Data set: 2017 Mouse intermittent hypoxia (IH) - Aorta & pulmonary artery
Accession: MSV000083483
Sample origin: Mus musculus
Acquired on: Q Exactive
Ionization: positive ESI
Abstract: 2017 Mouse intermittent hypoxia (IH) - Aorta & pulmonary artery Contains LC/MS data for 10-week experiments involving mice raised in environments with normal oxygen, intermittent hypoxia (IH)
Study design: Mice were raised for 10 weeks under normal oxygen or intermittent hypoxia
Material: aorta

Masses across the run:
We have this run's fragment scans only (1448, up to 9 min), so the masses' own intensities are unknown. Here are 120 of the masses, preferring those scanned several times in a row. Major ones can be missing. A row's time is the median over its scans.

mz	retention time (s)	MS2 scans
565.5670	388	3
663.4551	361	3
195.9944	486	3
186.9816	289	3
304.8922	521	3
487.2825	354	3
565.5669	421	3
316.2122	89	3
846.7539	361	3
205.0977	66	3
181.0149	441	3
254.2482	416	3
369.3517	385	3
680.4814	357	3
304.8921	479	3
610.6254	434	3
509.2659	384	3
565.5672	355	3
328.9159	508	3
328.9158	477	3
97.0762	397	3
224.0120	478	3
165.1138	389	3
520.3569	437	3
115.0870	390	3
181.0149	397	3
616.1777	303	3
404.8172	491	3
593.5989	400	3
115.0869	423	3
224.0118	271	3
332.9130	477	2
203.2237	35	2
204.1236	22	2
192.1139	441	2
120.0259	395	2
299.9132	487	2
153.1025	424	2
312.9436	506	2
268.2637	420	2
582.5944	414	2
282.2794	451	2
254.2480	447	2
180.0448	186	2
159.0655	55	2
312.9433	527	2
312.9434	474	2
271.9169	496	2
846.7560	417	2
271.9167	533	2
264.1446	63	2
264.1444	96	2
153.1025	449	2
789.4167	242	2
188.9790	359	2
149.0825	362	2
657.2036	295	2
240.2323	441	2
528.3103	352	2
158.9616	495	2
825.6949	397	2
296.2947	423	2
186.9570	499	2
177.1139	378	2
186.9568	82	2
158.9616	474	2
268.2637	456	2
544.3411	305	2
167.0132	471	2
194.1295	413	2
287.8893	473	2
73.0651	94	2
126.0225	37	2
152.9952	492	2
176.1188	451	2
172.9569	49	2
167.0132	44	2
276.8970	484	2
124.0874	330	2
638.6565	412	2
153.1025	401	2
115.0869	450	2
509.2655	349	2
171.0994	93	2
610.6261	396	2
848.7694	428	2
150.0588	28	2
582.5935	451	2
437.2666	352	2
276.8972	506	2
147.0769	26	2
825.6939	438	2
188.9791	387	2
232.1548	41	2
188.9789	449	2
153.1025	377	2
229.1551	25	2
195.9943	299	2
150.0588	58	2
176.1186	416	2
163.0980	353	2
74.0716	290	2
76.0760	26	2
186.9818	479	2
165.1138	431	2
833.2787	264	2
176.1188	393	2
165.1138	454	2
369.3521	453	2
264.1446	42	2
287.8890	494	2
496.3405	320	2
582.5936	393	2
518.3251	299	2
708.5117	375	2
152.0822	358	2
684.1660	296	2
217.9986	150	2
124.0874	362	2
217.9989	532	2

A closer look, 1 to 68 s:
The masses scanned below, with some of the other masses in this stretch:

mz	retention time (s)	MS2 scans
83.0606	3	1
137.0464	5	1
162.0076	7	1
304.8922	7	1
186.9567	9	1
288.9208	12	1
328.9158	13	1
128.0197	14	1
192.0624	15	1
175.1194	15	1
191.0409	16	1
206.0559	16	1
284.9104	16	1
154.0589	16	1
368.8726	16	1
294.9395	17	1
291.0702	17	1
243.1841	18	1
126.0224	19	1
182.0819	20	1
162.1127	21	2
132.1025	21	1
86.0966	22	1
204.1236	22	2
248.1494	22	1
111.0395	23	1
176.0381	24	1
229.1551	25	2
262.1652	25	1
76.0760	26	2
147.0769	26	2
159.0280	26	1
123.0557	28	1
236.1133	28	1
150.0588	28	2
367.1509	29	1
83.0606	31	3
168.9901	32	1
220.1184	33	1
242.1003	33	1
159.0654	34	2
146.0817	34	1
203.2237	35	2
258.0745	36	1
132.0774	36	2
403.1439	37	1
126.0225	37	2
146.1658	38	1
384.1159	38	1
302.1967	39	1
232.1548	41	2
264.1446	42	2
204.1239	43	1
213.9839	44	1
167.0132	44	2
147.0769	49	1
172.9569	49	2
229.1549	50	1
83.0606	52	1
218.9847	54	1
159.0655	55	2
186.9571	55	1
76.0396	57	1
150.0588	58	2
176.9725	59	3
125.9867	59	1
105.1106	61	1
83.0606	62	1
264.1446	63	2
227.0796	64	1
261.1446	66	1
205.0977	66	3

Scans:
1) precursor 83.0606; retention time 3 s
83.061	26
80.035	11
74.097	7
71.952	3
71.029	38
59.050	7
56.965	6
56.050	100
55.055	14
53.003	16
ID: C4H7N2+; most likely C4H6N2 as [M+H]+. No structure assigned. Confidence 0.97.
Chance of each structure for C4H6N2 [M+H]+: Fomepizole, Cc1cn[nH]c1: 35%; 4-methylimidazole, Cc1cnc[nH]1: 6%; not listed: 59%
Peak formulas, by exact mass: 56.050 = C3H6N+; 83.061 = C4H7N2+ precursor

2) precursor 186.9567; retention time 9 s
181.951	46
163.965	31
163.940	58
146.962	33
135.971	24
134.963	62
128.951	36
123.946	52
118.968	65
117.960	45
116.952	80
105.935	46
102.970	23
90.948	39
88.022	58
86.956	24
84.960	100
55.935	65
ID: Reads as inorganic or metal-containing ion. Confidence 0.80.

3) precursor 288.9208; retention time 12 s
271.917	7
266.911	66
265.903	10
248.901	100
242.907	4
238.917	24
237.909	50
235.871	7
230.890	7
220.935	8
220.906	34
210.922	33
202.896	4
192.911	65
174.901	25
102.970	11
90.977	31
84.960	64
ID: Reads as inorganic or metal-containing ion. Confidence 0.80.

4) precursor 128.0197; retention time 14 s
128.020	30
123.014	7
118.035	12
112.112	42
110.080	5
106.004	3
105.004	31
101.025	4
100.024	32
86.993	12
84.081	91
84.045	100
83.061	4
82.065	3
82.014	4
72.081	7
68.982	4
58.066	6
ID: Likely magnesium adduct ion: MgC3H6NO3+. Confidence 0.86.

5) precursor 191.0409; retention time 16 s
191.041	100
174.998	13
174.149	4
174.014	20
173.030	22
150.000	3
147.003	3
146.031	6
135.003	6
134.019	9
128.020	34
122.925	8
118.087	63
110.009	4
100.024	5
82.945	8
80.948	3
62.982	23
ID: Losses from the precursor: NH3 to 174.014, H2O to 173.030.

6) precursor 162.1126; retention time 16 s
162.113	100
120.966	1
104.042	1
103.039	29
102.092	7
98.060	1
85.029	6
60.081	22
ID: Ion formula C7H16NO3+; adduct and structure open. Confidence 1.00.
Peak formulas, by exact mass: 60.081 = C3H10N+; 85.029 = C4H5O2+; 102.092 = C5H12NO+; 103.039 = C4H7O3+; 162.113 = C7H16NO3+ precursor

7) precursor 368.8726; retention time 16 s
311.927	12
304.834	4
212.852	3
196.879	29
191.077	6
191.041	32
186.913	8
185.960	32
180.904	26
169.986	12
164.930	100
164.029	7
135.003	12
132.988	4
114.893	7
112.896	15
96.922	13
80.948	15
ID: Reads as inorganic or metal-containing ion. Confidence 0.65.

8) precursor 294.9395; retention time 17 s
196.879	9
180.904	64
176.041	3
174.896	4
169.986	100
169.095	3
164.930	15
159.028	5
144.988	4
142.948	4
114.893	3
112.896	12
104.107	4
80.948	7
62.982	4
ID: Reads as salt cluster ion. Confidence 0.80.

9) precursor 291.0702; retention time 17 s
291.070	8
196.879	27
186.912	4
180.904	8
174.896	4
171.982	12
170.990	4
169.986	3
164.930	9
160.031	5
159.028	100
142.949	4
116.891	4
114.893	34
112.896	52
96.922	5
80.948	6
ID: Ion formula C10H12N4NaO5+; adduct and structure open. A better scan would help confirm this. Some main peaks are unassigned, so the spectrum may be mixed.

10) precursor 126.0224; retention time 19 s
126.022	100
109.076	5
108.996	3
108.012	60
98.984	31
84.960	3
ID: C2H7NO3S, seen as [M+H]+; assigned to Taurine, NCCS(=O)(=O)O. Confidence 0.97. Class: Organic sulfonic acids and derivatives.
Chance of each structure for C2H7NO3S [M+H]+: Taurine, NCCS(=O)(=O)O: 97%; not listed: 3%
Peak formulas, by exact mass: 108.012 = C2H6NO2S+; 108.996 = C2H5O3S+; 126.022 = C2H8NO3S+ precursor

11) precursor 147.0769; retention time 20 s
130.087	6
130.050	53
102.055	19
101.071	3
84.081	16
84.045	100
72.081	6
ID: [M+H]+, C5H10N2O3, N=C(O)CCC(N)C(=O)O, Glutamine [level 2]. (Organic acids and derivatives / Carboxylic acids and derivatives).
Peak formulas, by exact mass: 84.045 = C4H6NO+; 101.071 = C4H9N2O+; 102.055 = C4H8NO2+; 130.050 = C5H8NO3+

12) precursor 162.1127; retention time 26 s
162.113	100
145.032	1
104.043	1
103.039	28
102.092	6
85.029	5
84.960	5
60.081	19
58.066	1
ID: Ion formula C7H16NO3+; adduct and structure open. Confidence 1.00.
Peak formulas, by exact mass: 58.066 = C3H8N+; 60.081 = C3H10N+; 85.029 = C4H5O2+; 102.092 = C5H12NO+; 103.039 = C4H7O3+; 162.113 = C7H16NO3+ precursor

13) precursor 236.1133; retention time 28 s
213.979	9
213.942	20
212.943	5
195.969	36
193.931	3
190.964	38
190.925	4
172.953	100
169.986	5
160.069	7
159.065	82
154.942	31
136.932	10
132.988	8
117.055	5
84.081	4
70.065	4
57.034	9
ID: Ion formula C9H18NO6+; adduct and structure open. Some main peaks are unassigned, so the spectrum may be mixed.

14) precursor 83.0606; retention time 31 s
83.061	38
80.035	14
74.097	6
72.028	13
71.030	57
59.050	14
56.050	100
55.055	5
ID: C4H7N2+; most likely C4H6N2 as [M+H]+. No structure assigned. Confidence 0.95.
Chance of each structure for C4H6N2 [M+H]+: Fomepizole, Cc1cn[nH]c1: 34%; 4-methylimidazole, Cc1cnc[nH]1: 6%; not listed: 60%
Peak formulas, by exact mass: 56.050 = C3H6N+; 83.061 = C4H7N2+ precursor

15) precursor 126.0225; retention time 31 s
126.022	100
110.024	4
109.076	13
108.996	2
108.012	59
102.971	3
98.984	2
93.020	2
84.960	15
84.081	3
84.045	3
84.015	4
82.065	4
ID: C2H7NO3S, seen as [M+H]+; assigned to Taurine, NCCS(=O)(=O)O. Confidence 0.94. Class: Organic sulfonic acids and derivatives.
Chance of each structure for C2H7NO3S [M+H]+: Taurine, NCCS(=O)(=O)O: 94%; not listed: 6%
Peak formulas, by exact mass: 108.012 = C2H6NO2S+; 126.022 = C2H8NO3S+ precursor

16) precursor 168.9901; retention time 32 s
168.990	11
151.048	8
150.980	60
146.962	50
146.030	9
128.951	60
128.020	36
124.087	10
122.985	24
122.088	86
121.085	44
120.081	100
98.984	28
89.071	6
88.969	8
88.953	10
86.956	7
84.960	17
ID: Losses from the precursor: H2O to 150.980, CH2O2 to 122.985.

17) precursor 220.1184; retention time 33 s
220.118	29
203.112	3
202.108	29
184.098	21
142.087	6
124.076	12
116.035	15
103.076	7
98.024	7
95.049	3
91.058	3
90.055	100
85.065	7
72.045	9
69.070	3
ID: Level 2: pantothenic acid | C9H17NO5 | [M+H]+ | CC(C)(CO)C(O)C(=O)NCCC(=O)O.
Peak formulas, by exact mass: 69.070 = C5H9+; 72.045 = C3H6NO+; 85.065 = C5H9O+; 90.055 = C3H8NO2+; 95.049 = C6H7O+; 98.024 = C4H4NO2+; 103.076 = C5H11O2+ (piece *C(O)C(C)(C)CO); 116.035 = C4H6NO3+ (piece *C(=O)NCCC(=O)O); 124.076 = C7H10NO+; 142.087 = C7H12NO2+; 184.098 = C9H14NO3+; 202.108 = C9H16NO4+; 220.118 = C9H18NO5+ precursor

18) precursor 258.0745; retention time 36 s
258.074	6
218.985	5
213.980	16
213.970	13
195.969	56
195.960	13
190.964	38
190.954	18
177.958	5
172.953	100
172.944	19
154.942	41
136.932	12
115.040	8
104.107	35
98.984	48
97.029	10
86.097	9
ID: Comes out with scan 17, and the two masses fit one molecule, C9H17NO5, as [M+H]+ there and [M+K]+ here. The ion is then C9H17KNO5+.

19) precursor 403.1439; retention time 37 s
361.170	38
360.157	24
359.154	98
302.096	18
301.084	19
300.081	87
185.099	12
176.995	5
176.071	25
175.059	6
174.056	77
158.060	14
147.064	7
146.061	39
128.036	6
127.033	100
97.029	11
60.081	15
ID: Losses from the precursor: CO2 to 359.154. Low-mass fragments fit 60.081 C3H10N+. Tentative formulas, best first: C19H23N4O4S+ 0.49.

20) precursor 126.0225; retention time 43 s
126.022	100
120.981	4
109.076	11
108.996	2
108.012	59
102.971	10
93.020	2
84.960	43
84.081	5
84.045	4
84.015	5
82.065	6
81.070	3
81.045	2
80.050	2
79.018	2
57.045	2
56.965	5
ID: C2H7NO3S, seen as [M+H]+; assigned to Taurine, NCCS(=O)(=O)O.

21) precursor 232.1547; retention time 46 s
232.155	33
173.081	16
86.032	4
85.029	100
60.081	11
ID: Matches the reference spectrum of CAR 4:0: C11H21NO4, ion [M+H]+. Branching and the place of the chain on the backbone are not determined.
Peak formulas, by exact mass: 60.081 = C3H10N+; 85.029 = C4H5O2+; 173.081 = C8H13O4+; 232.155 = C11H22NO4+ precursor

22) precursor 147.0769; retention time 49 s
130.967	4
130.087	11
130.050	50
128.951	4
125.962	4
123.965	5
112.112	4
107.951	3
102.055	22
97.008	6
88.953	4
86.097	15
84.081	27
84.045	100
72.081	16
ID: C5H10N2O3, seen as [M+H]+; assigned to Glutamine, NC(=O)CCC(N)C(=O)O. Confidence 0.93. Class: Carboxylic acids and derivatives.
Chance of each structure for C5H10N2O3 [M+H]+: Glutamine, NC(=O)CCC(N)C(=O)O: 93%; not listed: 7%
Peak formulas, by exact mass: 72.081 = C4H10N+; 84.045 = C4H6NO+; 102.055 = C4H8NO2+; 130.050 = C5H8NO3+

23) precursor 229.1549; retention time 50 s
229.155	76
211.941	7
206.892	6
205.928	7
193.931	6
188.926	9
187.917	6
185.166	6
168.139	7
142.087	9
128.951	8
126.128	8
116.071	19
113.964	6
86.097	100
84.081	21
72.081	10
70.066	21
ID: C11H21N2O3+; most likely C11H20N2O3 as [M+H]+. No structure assigned. Confidence 0.81. Class: Carboxylic acids and derivatives.
Peak formulas, by exact mass: 70.066 = C4H8N+; 72.081 = C4H10N+; 84.081 = C5H10N+; 86.097 = C5H12N+; 116.071 = C5H10NO2+; 126.128 = C8H16N+; 142.087 = C7H12NO2+; 168.139 = C10H18NO+; 185.166 = C10H21N2O+; 229.155 = C11H21N2O3+ precursor

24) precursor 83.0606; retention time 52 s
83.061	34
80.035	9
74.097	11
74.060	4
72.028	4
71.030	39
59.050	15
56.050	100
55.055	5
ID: C4H7N2+; most likely C4H6N2 as [M+H]+. No structure assigned. Confidence 0.97.
Chance of each structure for C4H6N2 [M+H]+: Fomepizole, Cc1cn[nH]c1: 35%; 4-methylimidazole, Cc1cnc[nH]1: 6%; not listed: 59%
Peak formulas, by exact mass: 56.050 = C3H6N+; 83.061 = C4H7N2+ precursor

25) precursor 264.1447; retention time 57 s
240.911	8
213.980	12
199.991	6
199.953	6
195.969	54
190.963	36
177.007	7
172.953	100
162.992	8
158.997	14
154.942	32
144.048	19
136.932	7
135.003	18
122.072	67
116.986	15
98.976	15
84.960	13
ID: Ion formula probably C11H22NO6+. The call may need more than this one scan. Some main peaks are unassigned, so the spectrum may be mixed.

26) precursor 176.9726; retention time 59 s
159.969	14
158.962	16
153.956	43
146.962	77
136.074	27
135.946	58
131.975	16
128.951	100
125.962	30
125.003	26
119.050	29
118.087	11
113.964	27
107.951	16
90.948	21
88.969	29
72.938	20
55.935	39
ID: Reads as inorganic or metal-containing ion. Confidence 0.80.

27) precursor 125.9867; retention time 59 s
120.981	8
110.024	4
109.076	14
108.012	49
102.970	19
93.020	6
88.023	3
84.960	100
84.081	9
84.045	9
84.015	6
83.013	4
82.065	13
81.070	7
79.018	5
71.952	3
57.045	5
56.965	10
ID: No confident match or formula.

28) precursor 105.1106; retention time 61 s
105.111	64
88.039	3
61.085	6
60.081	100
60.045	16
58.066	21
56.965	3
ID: No confident match or formula.

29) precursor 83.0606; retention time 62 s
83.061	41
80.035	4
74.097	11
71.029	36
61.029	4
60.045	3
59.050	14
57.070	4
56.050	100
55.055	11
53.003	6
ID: C4H7N2+; most likely C4H6N2 as [M+H]+. No structure assigned. Confidence 0.97.
Chance of each structure for C4H6N2 [M+H]+: Fomepizole, Cc1cn[nH]c1: 35%; 4-methylimidazole, Cc1cnc[nH]1: 6%; not listed: 59%
Peak formulas, by exact mass: 56.050 = C3H6N+; 83.061 = C4H7N2+ precursor

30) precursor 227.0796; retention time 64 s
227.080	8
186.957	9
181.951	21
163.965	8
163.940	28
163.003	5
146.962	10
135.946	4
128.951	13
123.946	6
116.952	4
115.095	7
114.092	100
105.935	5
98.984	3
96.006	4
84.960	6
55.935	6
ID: Ion formula C11H12N2NaO2+; adduct and structure open. This ion alone may not settle the call.

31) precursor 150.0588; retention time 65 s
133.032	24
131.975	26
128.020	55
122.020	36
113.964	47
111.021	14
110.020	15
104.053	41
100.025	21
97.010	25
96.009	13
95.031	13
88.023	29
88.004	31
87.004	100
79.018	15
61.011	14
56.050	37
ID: Ion formula C5H12NO2S+; adduct and structure open. Some main peaks are unassigned, so the spectrum may be mixed.

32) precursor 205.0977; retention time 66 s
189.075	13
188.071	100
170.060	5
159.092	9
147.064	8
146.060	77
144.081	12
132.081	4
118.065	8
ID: Neutral formula C11H12N2O2 ([M+H]+); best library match Tryptophan, SMILES NC(Cc1c[nH]c2ccccc12)C(=O)O. Could also be O=C(O)CNCc1c[nH]c2ccccc12. Compound class: Organoheterocyclic compounds / Indoles and derivatives.
Peak formulas, by exact mass: 118.065 = C8H8N+; 132.081 = C9H10N+; 144.081 = C10H10N+; 146.060 = C9H8NO+; 159.092 = C10H11N2+; 170.060 = C11H8NO+; 188.071 = C11H10NO2+

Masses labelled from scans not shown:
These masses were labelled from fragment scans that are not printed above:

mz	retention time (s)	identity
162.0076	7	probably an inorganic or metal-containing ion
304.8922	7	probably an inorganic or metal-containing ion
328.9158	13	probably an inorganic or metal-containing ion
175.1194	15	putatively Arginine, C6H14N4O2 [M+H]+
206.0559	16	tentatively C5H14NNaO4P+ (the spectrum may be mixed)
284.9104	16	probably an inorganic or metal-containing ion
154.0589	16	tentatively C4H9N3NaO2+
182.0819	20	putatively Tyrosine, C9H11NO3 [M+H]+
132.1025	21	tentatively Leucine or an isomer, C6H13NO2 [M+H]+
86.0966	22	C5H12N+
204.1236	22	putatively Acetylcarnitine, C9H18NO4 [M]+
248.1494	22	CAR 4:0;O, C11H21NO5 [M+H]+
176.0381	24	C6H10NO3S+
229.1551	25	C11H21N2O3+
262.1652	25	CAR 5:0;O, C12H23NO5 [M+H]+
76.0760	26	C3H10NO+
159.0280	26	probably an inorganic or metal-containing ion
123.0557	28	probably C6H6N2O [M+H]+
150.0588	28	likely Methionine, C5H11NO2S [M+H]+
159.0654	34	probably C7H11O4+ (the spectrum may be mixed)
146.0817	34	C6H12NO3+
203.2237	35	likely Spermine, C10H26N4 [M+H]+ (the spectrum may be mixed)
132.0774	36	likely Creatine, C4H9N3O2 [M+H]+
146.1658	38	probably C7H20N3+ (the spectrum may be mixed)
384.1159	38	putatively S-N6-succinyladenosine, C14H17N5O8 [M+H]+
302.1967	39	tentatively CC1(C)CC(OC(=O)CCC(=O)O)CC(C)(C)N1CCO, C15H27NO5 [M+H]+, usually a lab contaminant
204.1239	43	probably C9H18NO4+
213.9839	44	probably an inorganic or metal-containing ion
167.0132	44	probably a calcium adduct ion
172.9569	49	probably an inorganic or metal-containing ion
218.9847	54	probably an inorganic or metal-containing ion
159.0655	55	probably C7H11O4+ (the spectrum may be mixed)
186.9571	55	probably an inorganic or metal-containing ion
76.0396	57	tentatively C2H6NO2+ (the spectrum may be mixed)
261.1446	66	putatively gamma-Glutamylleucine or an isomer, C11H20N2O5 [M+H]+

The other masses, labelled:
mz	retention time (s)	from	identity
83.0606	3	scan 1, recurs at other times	probably C4H6N2 [M+H]+ (perhaps background, or a peak's tail)
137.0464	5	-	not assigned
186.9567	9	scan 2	probably an inorganic or metal-containing ion
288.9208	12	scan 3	probably an inorganic or metal-containing ion
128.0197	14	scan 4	probably a magnesium adduct ion
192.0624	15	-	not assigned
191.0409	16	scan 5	not assigned
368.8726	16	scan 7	probably an inorganic or metal-containing ion
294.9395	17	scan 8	probably a salt cluster ion
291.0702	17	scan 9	probably C10H12N4NaO5+ (the spectrum may be mixed)
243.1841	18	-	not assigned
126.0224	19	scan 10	Taurine, C2H7NO3S [M+H]+
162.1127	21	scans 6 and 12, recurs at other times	C7H16NO3+ (perhaps background, or a peak's tail)
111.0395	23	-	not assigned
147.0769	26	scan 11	putatively Glutamine, C5H10N2O3 [M+H]+
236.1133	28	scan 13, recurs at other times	probably C9H18NO6+ (the spectrum may be mixed) (perhaps background, or a peak's tail)
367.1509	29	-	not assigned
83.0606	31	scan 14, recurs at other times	probably C4H6N2 [M+H]+ (perhaps background, or a peak's tail)
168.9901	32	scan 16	not assigned
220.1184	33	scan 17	putatively pantothenic acid, C9H17NO5 [M+H]+
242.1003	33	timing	probably [M+Na]+ of the molecule that gives 220.1184 (putatively pantothenic acid)
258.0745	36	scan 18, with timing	probably [M+K]+ of the molecule that gives 220.1184 (putatively pantothenic acid)
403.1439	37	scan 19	not assigned
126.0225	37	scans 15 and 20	Taurine, C2H7NO3S [M+H]+
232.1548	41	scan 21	putatively CAR 4:0, C11H21NO4 [M+H]+
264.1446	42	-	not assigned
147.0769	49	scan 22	Glutamine, C5H10N2O3 [M+H]+
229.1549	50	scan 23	probably C11H20N2O3 [M+H]+
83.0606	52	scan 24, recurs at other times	probably C4H6N2 [M+H]+ (perhaps background, or a peak's tail)
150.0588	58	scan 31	probably C5H12NO2S+ (the spectrum may be mixed)
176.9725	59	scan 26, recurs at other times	probably an inorganic or metal-containing ion (perhaps background, or a peak's tail)
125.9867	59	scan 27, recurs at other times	not assigned (perhaps background, or a peak's tail)
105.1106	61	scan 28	not assigned
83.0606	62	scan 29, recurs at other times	probably C4H6N2 [M+H]+ (perhaps background, or a peak's tail)
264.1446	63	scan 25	tentatively C11H22NO6+ (the spectrum may be mixed)
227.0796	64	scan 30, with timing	probably [M+Na]+ of the molecule that gives 205.0977 (putatively Tryptophan or an isomer)
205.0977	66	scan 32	putatively Tryptophan or an isomer, C11H12N2O2 [M+H]+

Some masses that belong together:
- At 33 s, 3 masses probably come from one molecule, putatively pantothenic acid (C9H17NO5): 220.1184 [M+H]+, 242.1003 [M+Na]+ and 258.0745 [M+K]+.
- At 66 s, 2 masses probably come from one molecule, putatively Tryptophan or an isomer (C11H12N2O2): 205.0977 [M+H]+ and 227.0796 [M+Na]+.